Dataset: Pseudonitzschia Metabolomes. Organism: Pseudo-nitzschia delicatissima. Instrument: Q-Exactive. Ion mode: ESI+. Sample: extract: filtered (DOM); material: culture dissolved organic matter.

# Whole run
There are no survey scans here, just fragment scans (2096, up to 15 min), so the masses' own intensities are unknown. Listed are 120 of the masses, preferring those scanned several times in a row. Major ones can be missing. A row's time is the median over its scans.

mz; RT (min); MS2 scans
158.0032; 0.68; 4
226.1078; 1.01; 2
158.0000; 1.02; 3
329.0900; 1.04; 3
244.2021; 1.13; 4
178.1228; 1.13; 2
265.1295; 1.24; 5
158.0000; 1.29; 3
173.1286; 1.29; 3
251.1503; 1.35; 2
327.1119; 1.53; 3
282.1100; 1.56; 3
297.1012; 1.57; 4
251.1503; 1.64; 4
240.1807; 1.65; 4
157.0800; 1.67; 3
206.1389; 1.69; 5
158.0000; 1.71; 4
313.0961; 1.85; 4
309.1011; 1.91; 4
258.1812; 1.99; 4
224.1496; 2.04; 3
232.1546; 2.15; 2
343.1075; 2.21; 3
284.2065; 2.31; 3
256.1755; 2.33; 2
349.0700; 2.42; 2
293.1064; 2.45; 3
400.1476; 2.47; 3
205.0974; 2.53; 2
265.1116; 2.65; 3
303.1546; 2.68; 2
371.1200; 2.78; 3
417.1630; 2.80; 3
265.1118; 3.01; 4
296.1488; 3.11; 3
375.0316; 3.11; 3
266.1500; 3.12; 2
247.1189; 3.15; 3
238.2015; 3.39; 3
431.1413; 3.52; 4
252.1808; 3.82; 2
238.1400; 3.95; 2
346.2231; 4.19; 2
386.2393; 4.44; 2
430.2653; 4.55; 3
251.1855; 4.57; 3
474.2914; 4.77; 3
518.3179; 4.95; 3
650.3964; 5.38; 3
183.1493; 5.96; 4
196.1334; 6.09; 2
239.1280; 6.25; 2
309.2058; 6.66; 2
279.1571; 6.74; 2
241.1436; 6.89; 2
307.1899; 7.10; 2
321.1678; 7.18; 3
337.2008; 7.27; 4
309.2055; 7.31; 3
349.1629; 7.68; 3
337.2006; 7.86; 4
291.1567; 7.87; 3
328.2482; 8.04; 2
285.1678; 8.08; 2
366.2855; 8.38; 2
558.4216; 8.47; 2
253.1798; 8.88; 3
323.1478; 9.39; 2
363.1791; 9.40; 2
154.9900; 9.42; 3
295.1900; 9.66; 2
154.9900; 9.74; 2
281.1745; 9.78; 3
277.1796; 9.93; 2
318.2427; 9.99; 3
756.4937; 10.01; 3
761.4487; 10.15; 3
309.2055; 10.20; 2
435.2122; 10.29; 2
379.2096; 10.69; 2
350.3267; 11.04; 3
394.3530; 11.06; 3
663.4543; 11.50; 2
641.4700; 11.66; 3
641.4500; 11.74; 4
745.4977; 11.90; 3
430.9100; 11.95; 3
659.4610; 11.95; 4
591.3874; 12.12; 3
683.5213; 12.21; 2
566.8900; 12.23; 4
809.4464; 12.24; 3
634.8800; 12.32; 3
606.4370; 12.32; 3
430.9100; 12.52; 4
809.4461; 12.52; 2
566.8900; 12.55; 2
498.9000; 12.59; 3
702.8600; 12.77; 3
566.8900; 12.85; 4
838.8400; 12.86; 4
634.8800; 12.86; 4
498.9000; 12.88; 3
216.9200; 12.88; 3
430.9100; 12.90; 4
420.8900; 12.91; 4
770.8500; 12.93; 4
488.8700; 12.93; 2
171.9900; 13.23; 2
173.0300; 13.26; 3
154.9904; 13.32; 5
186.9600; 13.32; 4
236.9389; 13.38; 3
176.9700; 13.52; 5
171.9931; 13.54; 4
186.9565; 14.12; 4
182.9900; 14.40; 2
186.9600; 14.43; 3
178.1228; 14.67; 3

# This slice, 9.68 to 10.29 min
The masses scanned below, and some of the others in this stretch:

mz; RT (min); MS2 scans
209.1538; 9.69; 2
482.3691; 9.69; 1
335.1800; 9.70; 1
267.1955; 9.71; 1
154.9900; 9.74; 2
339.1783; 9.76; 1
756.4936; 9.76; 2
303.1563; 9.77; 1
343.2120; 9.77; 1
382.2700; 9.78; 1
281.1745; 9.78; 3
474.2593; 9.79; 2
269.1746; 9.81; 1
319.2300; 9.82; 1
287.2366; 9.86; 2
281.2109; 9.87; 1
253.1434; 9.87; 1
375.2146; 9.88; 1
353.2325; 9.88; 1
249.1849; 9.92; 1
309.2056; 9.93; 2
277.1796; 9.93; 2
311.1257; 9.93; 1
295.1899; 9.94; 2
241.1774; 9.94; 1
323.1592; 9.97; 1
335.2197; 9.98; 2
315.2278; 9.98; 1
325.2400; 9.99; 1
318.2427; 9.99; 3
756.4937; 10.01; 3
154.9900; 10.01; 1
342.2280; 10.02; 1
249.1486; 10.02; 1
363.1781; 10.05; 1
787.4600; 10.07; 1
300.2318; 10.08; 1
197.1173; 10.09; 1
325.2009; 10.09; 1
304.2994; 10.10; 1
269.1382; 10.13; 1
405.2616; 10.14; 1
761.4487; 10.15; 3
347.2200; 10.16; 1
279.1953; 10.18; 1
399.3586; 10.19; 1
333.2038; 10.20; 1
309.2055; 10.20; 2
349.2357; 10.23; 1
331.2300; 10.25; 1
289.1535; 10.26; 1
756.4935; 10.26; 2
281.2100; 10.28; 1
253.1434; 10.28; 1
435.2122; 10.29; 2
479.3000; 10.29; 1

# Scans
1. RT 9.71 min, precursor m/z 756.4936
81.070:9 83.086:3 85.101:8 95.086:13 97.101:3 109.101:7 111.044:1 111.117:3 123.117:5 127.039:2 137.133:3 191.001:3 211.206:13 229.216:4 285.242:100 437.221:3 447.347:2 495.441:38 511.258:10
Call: Level 3: SQDG 14:0_14:0 | C37H70O12S | [M+NH4]+. Branching and the place of the chain on the backbone are not determined.
Peak assignments: 511.258 C23H43O10S+; 495.441 C31H59O4+; 285.242 C17H33O3+; 229.216 C14H29O2+; 211.206 C14H27O+; 123.117 C9H15+; 109.101 C8H13+; 95.086 C7H11+; 85.101 C6H13+; 81.070 C6H9+

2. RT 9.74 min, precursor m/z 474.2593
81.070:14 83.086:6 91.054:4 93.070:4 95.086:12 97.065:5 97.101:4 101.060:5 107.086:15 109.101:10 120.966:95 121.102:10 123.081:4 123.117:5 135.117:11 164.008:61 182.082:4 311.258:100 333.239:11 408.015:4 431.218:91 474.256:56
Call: Mass differences fit C2H8NO4P to 333.239. Small ions: 135.117 C10H15+, 121.102 C9H13+, 109.101 C8H13+, 107.086 C8H11+, 95.086 C7H11+, 83.086 C6H11+, 81.070 C6H9+. Formula: undetermined. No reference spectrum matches.

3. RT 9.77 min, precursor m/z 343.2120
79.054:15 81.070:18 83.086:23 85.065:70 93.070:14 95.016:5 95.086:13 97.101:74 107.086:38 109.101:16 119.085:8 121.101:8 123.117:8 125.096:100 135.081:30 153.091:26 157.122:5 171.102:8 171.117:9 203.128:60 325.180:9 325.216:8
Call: Tentative formulas, best first: C18H31O6+, score 0.83. Assuming C18H31O6+: assigned product ions: 203.128 C10H19O4+, 171.117 C13H15+, 171.102 C9H15O3+, 157.122 C9H17O2+, 153.091 C9H13O2+, 135.081 C9H11O+, 125.096 C8H13O+, 123.117 C9H15+, 121.101 C9H13+, 119.085 C9H11+, 109.101 C8H13+, 107.086 C8H11+, 97.101 C7H13+, 95.086 C7H11+, 93.070 C7H9+, 85.065 C5H9O+, 83.086 C6H11+, 81.070 C6H9+, 79.054 C6H7+. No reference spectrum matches.

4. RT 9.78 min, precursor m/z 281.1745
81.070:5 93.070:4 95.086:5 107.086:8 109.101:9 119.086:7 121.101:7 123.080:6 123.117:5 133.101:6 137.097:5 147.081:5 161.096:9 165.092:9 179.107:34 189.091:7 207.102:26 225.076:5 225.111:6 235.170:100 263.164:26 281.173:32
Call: Likely formula C16H24O4 ([M+H]+, ion C16H25O4+).
Peak assignments: 281.173 precursor; 263.164 C16H23O3+; 235.170 C15H23O2+; 207.102 C12H15O3+; 179.107 C11H15O2+; 165.092 C10H13O2+; 161.096 C11H13O+; 147.081 C10H11O+; 137.097 C9H13O+; 133.101 C10H13+; 123.117 C9H15+; 123.080 C8H11O+; 121.101 C9H13+; 119.086 C9H11+; 109.101 C8H13+; 107.086 C8H11+; 95.086 C7H11+; 93.070 C7H9+; 81.070 C6H9+

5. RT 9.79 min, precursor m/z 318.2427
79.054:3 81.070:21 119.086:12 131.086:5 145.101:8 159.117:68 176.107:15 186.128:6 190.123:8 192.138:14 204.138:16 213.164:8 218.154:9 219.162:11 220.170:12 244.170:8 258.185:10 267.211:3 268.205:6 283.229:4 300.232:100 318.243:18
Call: Likely formula C20H31NO2 ([M+H]+, ion C20H32NO2+).
Peak assignments: 318.243 precursor; 300.232 C20H30NO+; 268.205 C19H26N+; 258.185 C17H24NO+; 244.170 C16H22NO+; 220.170 C14H22NO+; 219.162 C14H21NO+•; 218.154 C14H20NO+; 213.164 C16H21+; 204.138 C13H18NO+; 192.138 C12H18NO+; 190.123 C12H16NO+; 186.128 C13H16N+; 176.107 C11H14NO+; 159.117 C12H15+; 145.101 C11H13+; 131.086 C10H11+; 119.086 C9H11+; 81.070 C6H9+

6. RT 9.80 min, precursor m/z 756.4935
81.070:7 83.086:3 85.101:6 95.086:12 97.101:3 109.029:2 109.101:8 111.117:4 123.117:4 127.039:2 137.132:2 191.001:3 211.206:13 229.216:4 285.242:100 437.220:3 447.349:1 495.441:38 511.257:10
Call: Lipid: SQDG 14:0_14:0 (C37H70O12S, [M+NH4]+). The spectrum gives chain length, not branching or attachment site.
Peak assignments: 511.257 C23H43O10S+; 495.441 C31H59O4+; 285.242 C17H33O3+; 211.206 C14H27O+; 109.101 C8H13+; 95.086 C7H11+; 85.101 C6H13+; 81.070 C6H9+

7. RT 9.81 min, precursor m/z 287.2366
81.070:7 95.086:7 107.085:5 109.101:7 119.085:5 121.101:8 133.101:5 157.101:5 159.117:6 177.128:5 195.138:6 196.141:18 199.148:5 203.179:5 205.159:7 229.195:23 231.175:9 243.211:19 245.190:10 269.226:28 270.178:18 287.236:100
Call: The ion is C20H31O+.
Peak assignments: 287.236 precursor; 269.226 C20H29+; 245.190 C17H25O+; 243.211 C18H27+; 231.175 C16H23O+; 229.195 C17H25+; 205.159 C14H21O+; 203.179 C15H23+; 199.148 C15H19+; 177.128 C12H17O+; 159.117 C12H15+; 157.101 C12H13+; 133.101 C10H13+; 121.101 C9H13+; 119.085 C9H11+; 109.101 C8H13+; 107.085 C8H11+; 95.086 C7H11+; 81.070 C6H9+

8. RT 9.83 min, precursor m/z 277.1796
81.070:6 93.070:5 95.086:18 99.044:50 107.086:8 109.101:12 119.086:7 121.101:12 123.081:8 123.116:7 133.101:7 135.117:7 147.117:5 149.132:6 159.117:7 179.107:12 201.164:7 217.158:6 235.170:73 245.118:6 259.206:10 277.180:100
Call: The ion is C17H25O3+.
Peak assignments: 277.180 precursor; 235.170 C15H23O2+; 217.158 C15H21O+; 201.164 C15H21+; 179.107 C11H15O2+; 159.117 C12H15+; 149.132 C11H17+; 147.117 C11H15+; 135.117 C10H15+; 133.101 C10H13+; 123.116 C9H15+; 123.081 C8H11O+; 121.101 C9H13+; 119.086 C9H11+; 109.101 C8H13+; 107.086 C8H11+; 99.044 C5H7O2+; 95.086 C7H11+; 93.070 C7H9+; 81.070 C6H9+

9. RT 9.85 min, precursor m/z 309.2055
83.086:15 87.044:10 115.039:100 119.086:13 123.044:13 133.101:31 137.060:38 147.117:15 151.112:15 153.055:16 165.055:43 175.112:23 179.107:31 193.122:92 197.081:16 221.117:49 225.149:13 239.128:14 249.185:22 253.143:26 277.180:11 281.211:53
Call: The ion is C18H29O4+.
Peak assignments: 281.211 C17H29O3+; 277.180 C17H25O3+; 253.143 C14H21O4+; 249.185 C16H25O2+; 239.128 C13H19O4+; 225.149 C13H21O3+; 221.117 C13H17O3+; 197.081 C10H13O4+; 193.122 C12H17O2+; 179.107 C11H15O2+; 175.112 C12H15O+; 165.055 C9H9O3+; 153.055 C8H9O3+; 151.112 C10H15O+; 147.117 C11H15+; 137.060 C8H9O2+; 133.101 C10H13+; 123.044 C7H7O2+; 119.086 C9H11+; 115.039 C5H7O3+; 87.044 C4H7O2+; 83.086 C6H11+

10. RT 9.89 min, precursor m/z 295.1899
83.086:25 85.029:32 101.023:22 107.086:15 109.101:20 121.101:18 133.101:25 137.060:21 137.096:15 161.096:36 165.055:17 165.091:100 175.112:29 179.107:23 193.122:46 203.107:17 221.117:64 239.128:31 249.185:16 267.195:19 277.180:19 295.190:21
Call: The ion is C17H27O4+.
Peak assignments: 295.190 precursor; 277.180 C17H25O3+; 267.195 C16H27O3+; 249.185 C16H25O2+; 239.128 C13H19O4+; 221.117 C13H17O3+; 193.122 C12H17O2+; 179.107 C11H15O2+; 175.112 C12H15O+; 165.091 C10H13O2+; 165.055 C9H9O3+; 161.096 C11H13O+; 137.096 C9H13O+; 137.060 C8H9O2+; 133.101 C10H13+; 121.101 C9H13+; 109.101 C8H13+; 107.086 C8H11+; 101.023 C4H5O3+; 85.029 C4H5O2+; 83.086 C6H11+

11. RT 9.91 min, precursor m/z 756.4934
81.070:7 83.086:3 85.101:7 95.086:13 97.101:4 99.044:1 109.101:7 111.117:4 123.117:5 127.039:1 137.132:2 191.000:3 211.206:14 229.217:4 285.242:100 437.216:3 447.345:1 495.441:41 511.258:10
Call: Lipid: SQDG 14:0_14:0 (C37H70O12S, [M+NH4]+).
Peak assignments: 511.258 C23H43O10S+; 495.441 C31H59O4+; 285.242 C17H33O3+; 211.206 C14H27O+; 123.117 C9H15+; 109.101 C8H13+; 97.101 C7H13+; 95.086 C7H11+; 85.101 C6H13+; 81.070 C6H9+

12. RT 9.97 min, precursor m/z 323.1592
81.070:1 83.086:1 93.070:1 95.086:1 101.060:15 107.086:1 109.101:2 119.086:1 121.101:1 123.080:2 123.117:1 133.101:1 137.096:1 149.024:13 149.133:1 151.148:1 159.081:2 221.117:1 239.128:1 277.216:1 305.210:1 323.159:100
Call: Small ions: 133.101 C10H13+, 123.080 C8H11O+, 121.101 C9H13+, 119.086 C9H11+, 109.101 C8H13+, 107.086 C8H11+, 101.060 C5H9O2+, 95.086 C7H11+, 81.070 C6H9+. Tentative formulas, best first: C16H23N2O5+, score 0.12. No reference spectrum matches.

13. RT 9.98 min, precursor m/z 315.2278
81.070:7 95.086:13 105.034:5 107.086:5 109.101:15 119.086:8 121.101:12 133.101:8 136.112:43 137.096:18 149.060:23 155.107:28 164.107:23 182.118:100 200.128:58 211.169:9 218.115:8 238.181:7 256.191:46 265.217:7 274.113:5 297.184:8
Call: The ion is C16H31N2O4+.
Peak assignments: 256.191 C14H26NO3+; 238.181 C14H24NO2+; 211.169 C13H23O2+; 200.128 C10H18NO3+; 182.118 C10H16NO2+; 164.107 C10H14NO+; 155.107 C9H15O2+; 149.060 C9H9O2+; 137.096 C9H13O+; 136.112 C9H14N+; 133.101 C10H13+; 121.101 C9H13+; 119.086 C9H11+; 109.101 C8H13+; 107.086 C8H11+; 105.034 C7H5O+; 95.086 C7H11+; 81.070 C6H9+

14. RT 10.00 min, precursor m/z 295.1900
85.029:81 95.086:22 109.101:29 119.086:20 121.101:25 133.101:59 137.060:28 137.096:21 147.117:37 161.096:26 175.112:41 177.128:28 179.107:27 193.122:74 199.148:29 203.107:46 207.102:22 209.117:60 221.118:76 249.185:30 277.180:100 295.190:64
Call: The ion is C17H27O4+.
Peak assignments: 295.190 precursor; 277.180 C17H25O3+; 249.185 C16H25O2+; 221.118 C13H17O3+; 209.117 C12H17O3+; 207.102 C12H15O3+; 199.148 C15H19+; 193.122 C12H17O2+; 179.107 C11H15O2+; 177.128 C12H17O+; 175.112 C12H15O+; 161.096 C11H13O+; 147.117 C11H15+; 137.096 C9H13O+; 137.060 C8H9O2+; 133.101 C10H13+; 121.101 C9H13+; 119.086 C9H11+; 109.101 C8H13+; 95.086 C7H11+; 85.029 C4H5O2+

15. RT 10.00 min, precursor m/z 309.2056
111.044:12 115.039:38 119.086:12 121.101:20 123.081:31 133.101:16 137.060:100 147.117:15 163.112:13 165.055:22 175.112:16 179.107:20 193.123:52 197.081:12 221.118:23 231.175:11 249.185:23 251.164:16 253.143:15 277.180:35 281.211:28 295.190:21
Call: The ion is C18H29O4+.
Peak assignments: 295.190 C17H27O4+; 281.211 C17H29O3+; 277.180 C17H25O3+; 253.143 C14H21O4+; 251.164 C15H23O3+; 249.185 C16H25O2+; 231.175 C16H23O+; 221.118 C13H17O3+; 197.081 C10H13O4+; 193.123 C12H17O2+; 179.107 C11H15O2+; 175.112 C12H15O+; 165.055 C9H9O3+; 163.112 C11H15O+; 147.117 C11H15+; 137.060 C8H9O2+; 133.101 C10H13+; 123.081 C8H11O+; 121.101 C9H13+; 119.086 C9H11+; 115.039 C5H7O3+; 111.044 C6H7O2+

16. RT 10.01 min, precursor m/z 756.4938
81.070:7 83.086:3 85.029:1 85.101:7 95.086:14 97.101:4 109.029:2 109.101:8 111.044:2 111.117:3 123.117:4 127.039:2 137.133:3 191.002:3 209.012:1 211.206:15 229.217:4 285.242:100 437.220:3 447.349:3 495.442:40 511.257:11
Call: Lipid: SQDG 14:0_14:0 (C37H70O12S, [M+NH4]+).
Peak assignments: 511.257 C23H43O10S+; 495.442 C31H59O4+; 285.242 C17H33O3+; 211.206 C14H27O+; 109.101 C8H13+; 97.101 C7H13+; 95.086 C7H11+; 85.101 C6H13+; 81.070 C6H9+

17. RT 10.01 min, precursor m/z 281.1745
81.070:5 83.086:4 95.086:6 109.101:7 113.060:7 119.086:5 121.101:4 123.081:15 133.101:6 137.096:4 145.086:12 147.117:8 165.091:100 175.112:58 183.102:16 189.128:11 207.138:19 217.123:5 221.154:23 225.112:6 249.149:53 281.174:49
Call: Likely formula C16H24O4 ([M+H]+, ion C16H25O4+).
Peak assignments: 281.174 precursor; 249.149 C15H21O3+; 225.112 C12H17O4+; 221.154 C14H21O2+; 217.123 C14H17O2+; 207.138 C13H19O2+; 189.128 C13H17O+; 183.102 C10H15O3+; 175.112 C12H15O+; 165.091 C10H13O2+; 147.117 C11H15+; 145.086 C7H13O3+; 133.101 C10H13+; 123.081 C8H11O+; 119.086 C9H11+; 113.060 C6H9O2+; 109.101 C8H13+; 95.086 C7H11+; 81.070 C6H9+

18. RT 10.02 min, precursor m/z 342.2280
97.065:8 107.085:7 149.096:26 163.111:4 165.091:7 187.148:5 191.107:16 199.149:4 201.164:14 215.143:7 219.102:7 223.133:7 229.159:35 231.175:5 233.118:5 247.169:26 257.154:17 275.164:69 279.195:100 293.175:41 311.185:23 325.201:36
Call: Likely formula C18H28O5 ([M+NH4]+, ion C18H32NO5+).
Peak assignments: 325.201 C18H29O5+; 311.185 C17H27O5+; 293.175 C17H25O4+; 279.195 C17H27O3+; 275.164 C17H23O3+; 257.154 C17H21O2+; 247.169 C16H23O2+; 231.175 C16H23O+; 229.159 C16H21O+; 223.133 C13H19O3+; 215.143 C15H19O+; 201.164 C15H21+; 187.148 C14H19+; 165.091 C10H13O2+; 163.111 C11H15O+; 149.096 C10H13O+; 107.085 C8H11+; 97.065 C6H9O+

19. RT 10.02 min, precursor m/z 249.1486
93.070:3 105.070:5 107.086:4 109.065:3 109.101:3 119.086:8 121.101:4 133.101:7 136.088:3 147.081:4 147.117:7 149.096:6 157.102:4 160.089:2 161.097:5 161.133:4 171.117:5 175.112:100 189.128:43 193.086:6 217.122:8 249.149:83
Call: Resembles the [M+H-H2O]+ spectrum of Methyl jasmonate (CCC=CCC1C(=O)CCC1CC(=O)OC, m/z 207.1380); the precursor differs by +C2H2O. That gives C15H21O3+. The scaffold is a hypothesis.
Peak assignments: 249.149 precursor; 217.122 C14H17O2+; 193.086 C11H13O3+; 189.128 C13H17O+; 175.112 C12H15O+; 161.097 C11H13O+; 157.102 C12H13+; 149.096 C10H13O+; 147.117 C11H15+; 147.081 C10H11O+; 133.101 C10H13+; 119.086 C9H11+; 109.065 C7H9O+; 107.086 C8H11+; 105.070 C8H9+; 93.070 C7H9+

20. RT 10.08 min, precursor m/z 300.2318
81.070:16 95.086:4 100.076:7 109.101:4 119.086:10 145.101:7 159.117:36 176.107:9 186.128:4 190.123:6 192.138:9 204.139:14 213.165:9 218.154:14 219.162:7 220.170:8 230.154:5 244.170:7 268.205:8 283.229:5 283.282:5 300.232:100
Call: The ion is C20H30NO+.
Peak assignments: 300.232 precursor; 283.229 C20H29N+•; 244.170 C16H22NO+; 230.154 C15H20NO+; 220.170 C14H22NO+; 219.162 C14H21NO+•; 218.154 C14H20NO+; 213.165 C16H21+; 204.139 C13H18NO+; 192.138 C12H18NO+; 190.123 C12H16NO+; 186.128 C13H16N+; 176.107 C11H14NO+; 159.117 C12H15+; 145.101 C11H13+; 119.086 C9H11+; 109.101 C8H13+; 100.076 C5H10NO+; 95.086 C7H11+; 81.070 C6H9+

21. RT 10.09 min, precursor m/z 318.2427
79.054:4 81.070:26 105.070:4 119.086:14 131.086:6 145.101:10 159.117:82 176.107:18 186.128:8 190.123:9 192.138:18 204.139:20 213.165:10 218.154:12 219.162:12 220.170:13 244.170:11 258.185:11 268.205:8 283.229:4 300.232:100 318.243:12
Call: Likely formula C20H31NO2 ([M+H]+, ion C20H32NO2+).
Peak assignments: 318.243 precursor; 300.232 C20H30NO+; 268.205 C19H26N+; 258.185 C17H24NO+; 244.170 C16H22NO+; 220.170 C14H22NO+; 219.162 C14H21NO+•; 218.154 C14H20NO+; 213.165 C16H21+; 204.139 C13H18NO+; 192.138 C12H18NO+; 190.123 C12H16NO+; 186.128 C13H16N+; 176.107 C11H14NO+; 159.117 C12H15+; 145.101 C11H13+; 131.086 C10H11+; 119.086 C9H11+; 105.070 C8H9+; 81.070 C6H9+; 79.054 C6H7+

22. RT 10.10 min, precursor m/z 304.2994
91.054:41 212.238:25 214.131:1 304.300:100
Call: The ion is C21H38N+. Class: Benzene and substituted derivatives.
Peak assignments: 304.300 precursor; 212.238 C14H30N+; 91.054 C7H7+

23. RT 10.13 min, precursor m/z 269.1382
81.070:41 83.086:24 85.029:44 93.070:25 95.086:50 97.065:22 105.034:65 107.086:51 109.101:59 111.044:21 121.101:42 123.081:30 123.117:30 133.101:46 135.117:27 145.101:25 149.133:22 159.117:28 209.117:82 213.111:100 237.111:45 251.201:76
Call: Likely formula C14H20O5 ([M+H]+, ion C14H21O5+).
Peak assignments: 209.117 C12H17O3+; 159.117 C12H15+; 149.133 C11H17+; 145.101 C11H13+; 135.117 C10H15+; 133.101 C10H13+; 123.117 C9H15+; 123.081 C8H11O+; 121.101 C9H13+; 111.044 C6H7O2+; 109.101 C8H13+; 107.086 C8H11+; 105.034 C7H5O+; 97.065 C6H9O+; 95.086 C7H11+; 93.070 C7H9+; 85.029 C4H5O2+; 83.086 C6H11+; 81.070 C6H9+

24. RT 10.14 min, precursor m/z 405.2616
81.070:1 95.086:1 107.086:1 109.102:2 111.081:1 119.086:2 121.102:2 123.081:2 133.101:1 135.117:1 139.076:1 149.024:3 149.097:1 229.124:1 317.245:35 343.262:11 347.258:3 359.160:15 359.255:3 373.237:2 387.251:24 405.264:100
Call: Likely formula C22H38O5 ([M+Na]+, ion C22H38NaO5+).
Peak assignments: 405.264 precursor; 387.251 C22H36NaO4+; 359.255 C21H36NaO3+; 347.258 C22H35O3+; 343.262 C21H36NaO2+; 317.245 C19H34NaO2+; 149.024 C8H5O3+; 123.081 C8H11O+; 121.102 C9H13+; 119.086 C9H11+; 109.102 C8H13+

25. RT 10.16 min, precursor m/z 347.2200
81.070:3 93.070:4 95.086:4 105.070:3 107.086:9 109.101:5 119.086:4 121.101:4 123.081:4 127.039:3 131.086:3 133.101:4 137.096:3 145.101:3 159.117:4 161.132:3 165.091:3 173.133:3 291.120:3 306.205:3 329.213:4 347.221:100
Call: The ion is C19H32NaO4+. This ion alone may not settle the call.
Peak assignments: 347.221 precursor; 173.133 C13H17+; 165.091 C10H13O2+; 161.132 C12H17+; 159.117 C12H15+; 145.101 C11H13+; 137.096 C9H13O+; 133.101 C10H13+; 131.086 C10H11+; 127.039 C6H7O3+; 123.081 C8H11O+; 121.101 C9H13+; 119.086 C9H11+; 109.101 C8H13+; 107.086 C8H11+; 105.070 C8H9+; 95.086 C7H11+; 93.070 C7H9+; 81.070 C6H9+

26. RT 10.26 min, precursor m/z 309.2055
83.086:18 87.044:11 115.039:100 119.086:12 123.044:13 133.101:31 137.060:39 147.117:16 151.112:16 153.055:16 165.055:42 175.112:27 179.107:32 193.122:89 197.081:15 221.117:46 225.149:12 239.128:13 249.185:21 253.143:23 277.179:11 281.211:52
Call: The ion is C18H29O4+.
Peak assignments: 281.211 C17H29O3+; 277.179 C17H25O3+; 253.143 C14H21O4+; 249.185 C16H25O2+; 239.128 C13H19O4+; 225.149 C13H21O3+; 221.117 C13H17O3+; 197.081 C10H13O4+; 193.122 C12H17O2+; 179.107 C11H15O2+; 175.112 C12H15O+; 165.055 C9H9O3+; 153.055 C8H9O3+; 151.112 C10H15O+; 147.117 C11H15+; 137.060 C8H9O2+; 133.101 C10H13+; 123.044 C7H7O2+; 119.086 C9H11+; 115.039 C5H7O3+; 87.044 C4H7O2+; 83.086 C6H11+

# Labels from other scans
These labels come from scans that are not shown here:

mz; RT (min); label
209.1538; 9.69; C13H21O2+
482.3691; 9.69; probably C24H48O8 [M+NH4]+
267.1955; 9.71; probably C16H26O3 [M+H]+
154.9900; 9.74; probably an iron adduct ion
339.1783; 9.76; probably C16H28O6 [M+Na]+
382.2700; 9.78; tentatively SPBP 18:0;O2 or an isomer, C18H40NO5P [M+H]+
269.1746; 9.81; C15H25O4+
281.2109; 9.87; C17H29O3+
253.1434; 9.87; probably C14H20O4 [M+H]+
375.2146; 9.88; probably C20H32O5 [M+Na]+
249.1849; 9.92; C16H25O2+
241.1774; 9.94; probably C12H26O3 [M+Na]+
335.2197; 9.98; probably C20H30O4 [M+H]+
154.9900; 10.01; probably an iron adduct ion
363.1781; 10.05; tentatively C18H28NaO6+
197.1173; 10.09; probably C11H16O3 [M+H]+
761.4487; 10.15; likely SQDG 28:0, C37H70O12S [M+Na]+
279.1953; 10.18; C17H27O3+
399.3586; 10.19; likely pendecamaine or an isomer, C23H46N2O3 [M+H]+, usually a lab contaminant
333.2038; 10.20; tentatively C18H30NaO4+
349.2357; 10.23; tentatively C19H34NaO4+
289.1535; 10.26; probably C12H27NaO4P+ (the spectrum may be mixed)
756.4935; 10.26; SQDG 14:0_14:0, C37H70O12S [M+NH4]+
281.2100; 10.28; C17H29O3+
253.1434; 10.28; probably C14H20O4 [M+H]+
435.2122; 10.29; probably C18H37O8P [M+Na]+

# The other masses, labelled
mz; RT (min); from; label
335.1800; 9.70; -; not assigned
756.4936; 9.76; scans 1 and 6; SQDG 14:0_14:0, C37H70O12S [M+NH4]+
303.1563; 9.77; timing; probably [M+Na]+ of the molecule that gives 281.1745 (C16H24O4)
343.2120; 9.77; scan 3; not assigned
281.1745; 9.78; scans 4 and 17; probably C16H24O4 [M+H]+
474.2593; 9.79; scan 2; not assigned
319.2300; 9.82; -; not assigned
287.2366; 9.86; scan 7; C20H31O+
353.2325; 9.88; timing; probably [M+H]+ of the molecule that gives 375.2146 (C20H32O5)
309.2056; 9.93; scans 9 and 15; C18H29O4+
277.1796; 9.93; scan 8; C17H25O3+
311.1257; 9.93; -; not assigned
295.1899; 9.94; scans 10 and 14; C17H27O4+
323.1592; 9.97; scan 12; not assigned
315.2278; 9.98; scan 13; C16H31N2O4+
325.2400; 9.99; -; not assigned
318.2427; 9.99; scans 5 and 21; probably C20H31NO2 [M+H]+
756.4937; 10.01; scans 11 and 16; SQDG 14:0_14:0, C37H70O12S [M+NH4]+
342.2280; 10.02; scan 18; probably C18H28O5 [M+NH4]+
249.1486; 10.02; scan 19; C15H21O3+
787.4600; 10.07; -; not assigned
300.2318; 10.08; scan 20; C20H30NO+
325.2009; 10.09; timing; probably [M+H]+ of the molecule that gives 342.2280 (C18H28O5)
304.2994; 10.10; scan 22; C21H38N+
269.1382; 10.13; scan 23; probably C14H20O5 [M+H]+
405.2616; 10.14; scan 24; probably C22H38O5 [M+Na]+
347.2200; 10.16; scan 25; probably C19H32NaO4+
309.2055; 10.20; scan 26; C18H29O4+
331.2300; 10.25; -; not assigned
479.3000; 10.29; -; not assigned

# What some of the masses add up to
- At 9.78 min, 2 masses probably come from one molecule, C16H24O4: 281.1745 [M+H]+ and 303.1563 [M+Na]+.
- At 9.88 min, 2 masses probably come from one molecule, C20H32O5: 375.2146 [M+Na]+ and 353.2325 [M+H]+.
- At 10.02 min, 2 masses probably come from one molecule, C18H28O5: 342.2280 [M+NH4]+ and 325.2009 [M+H]+.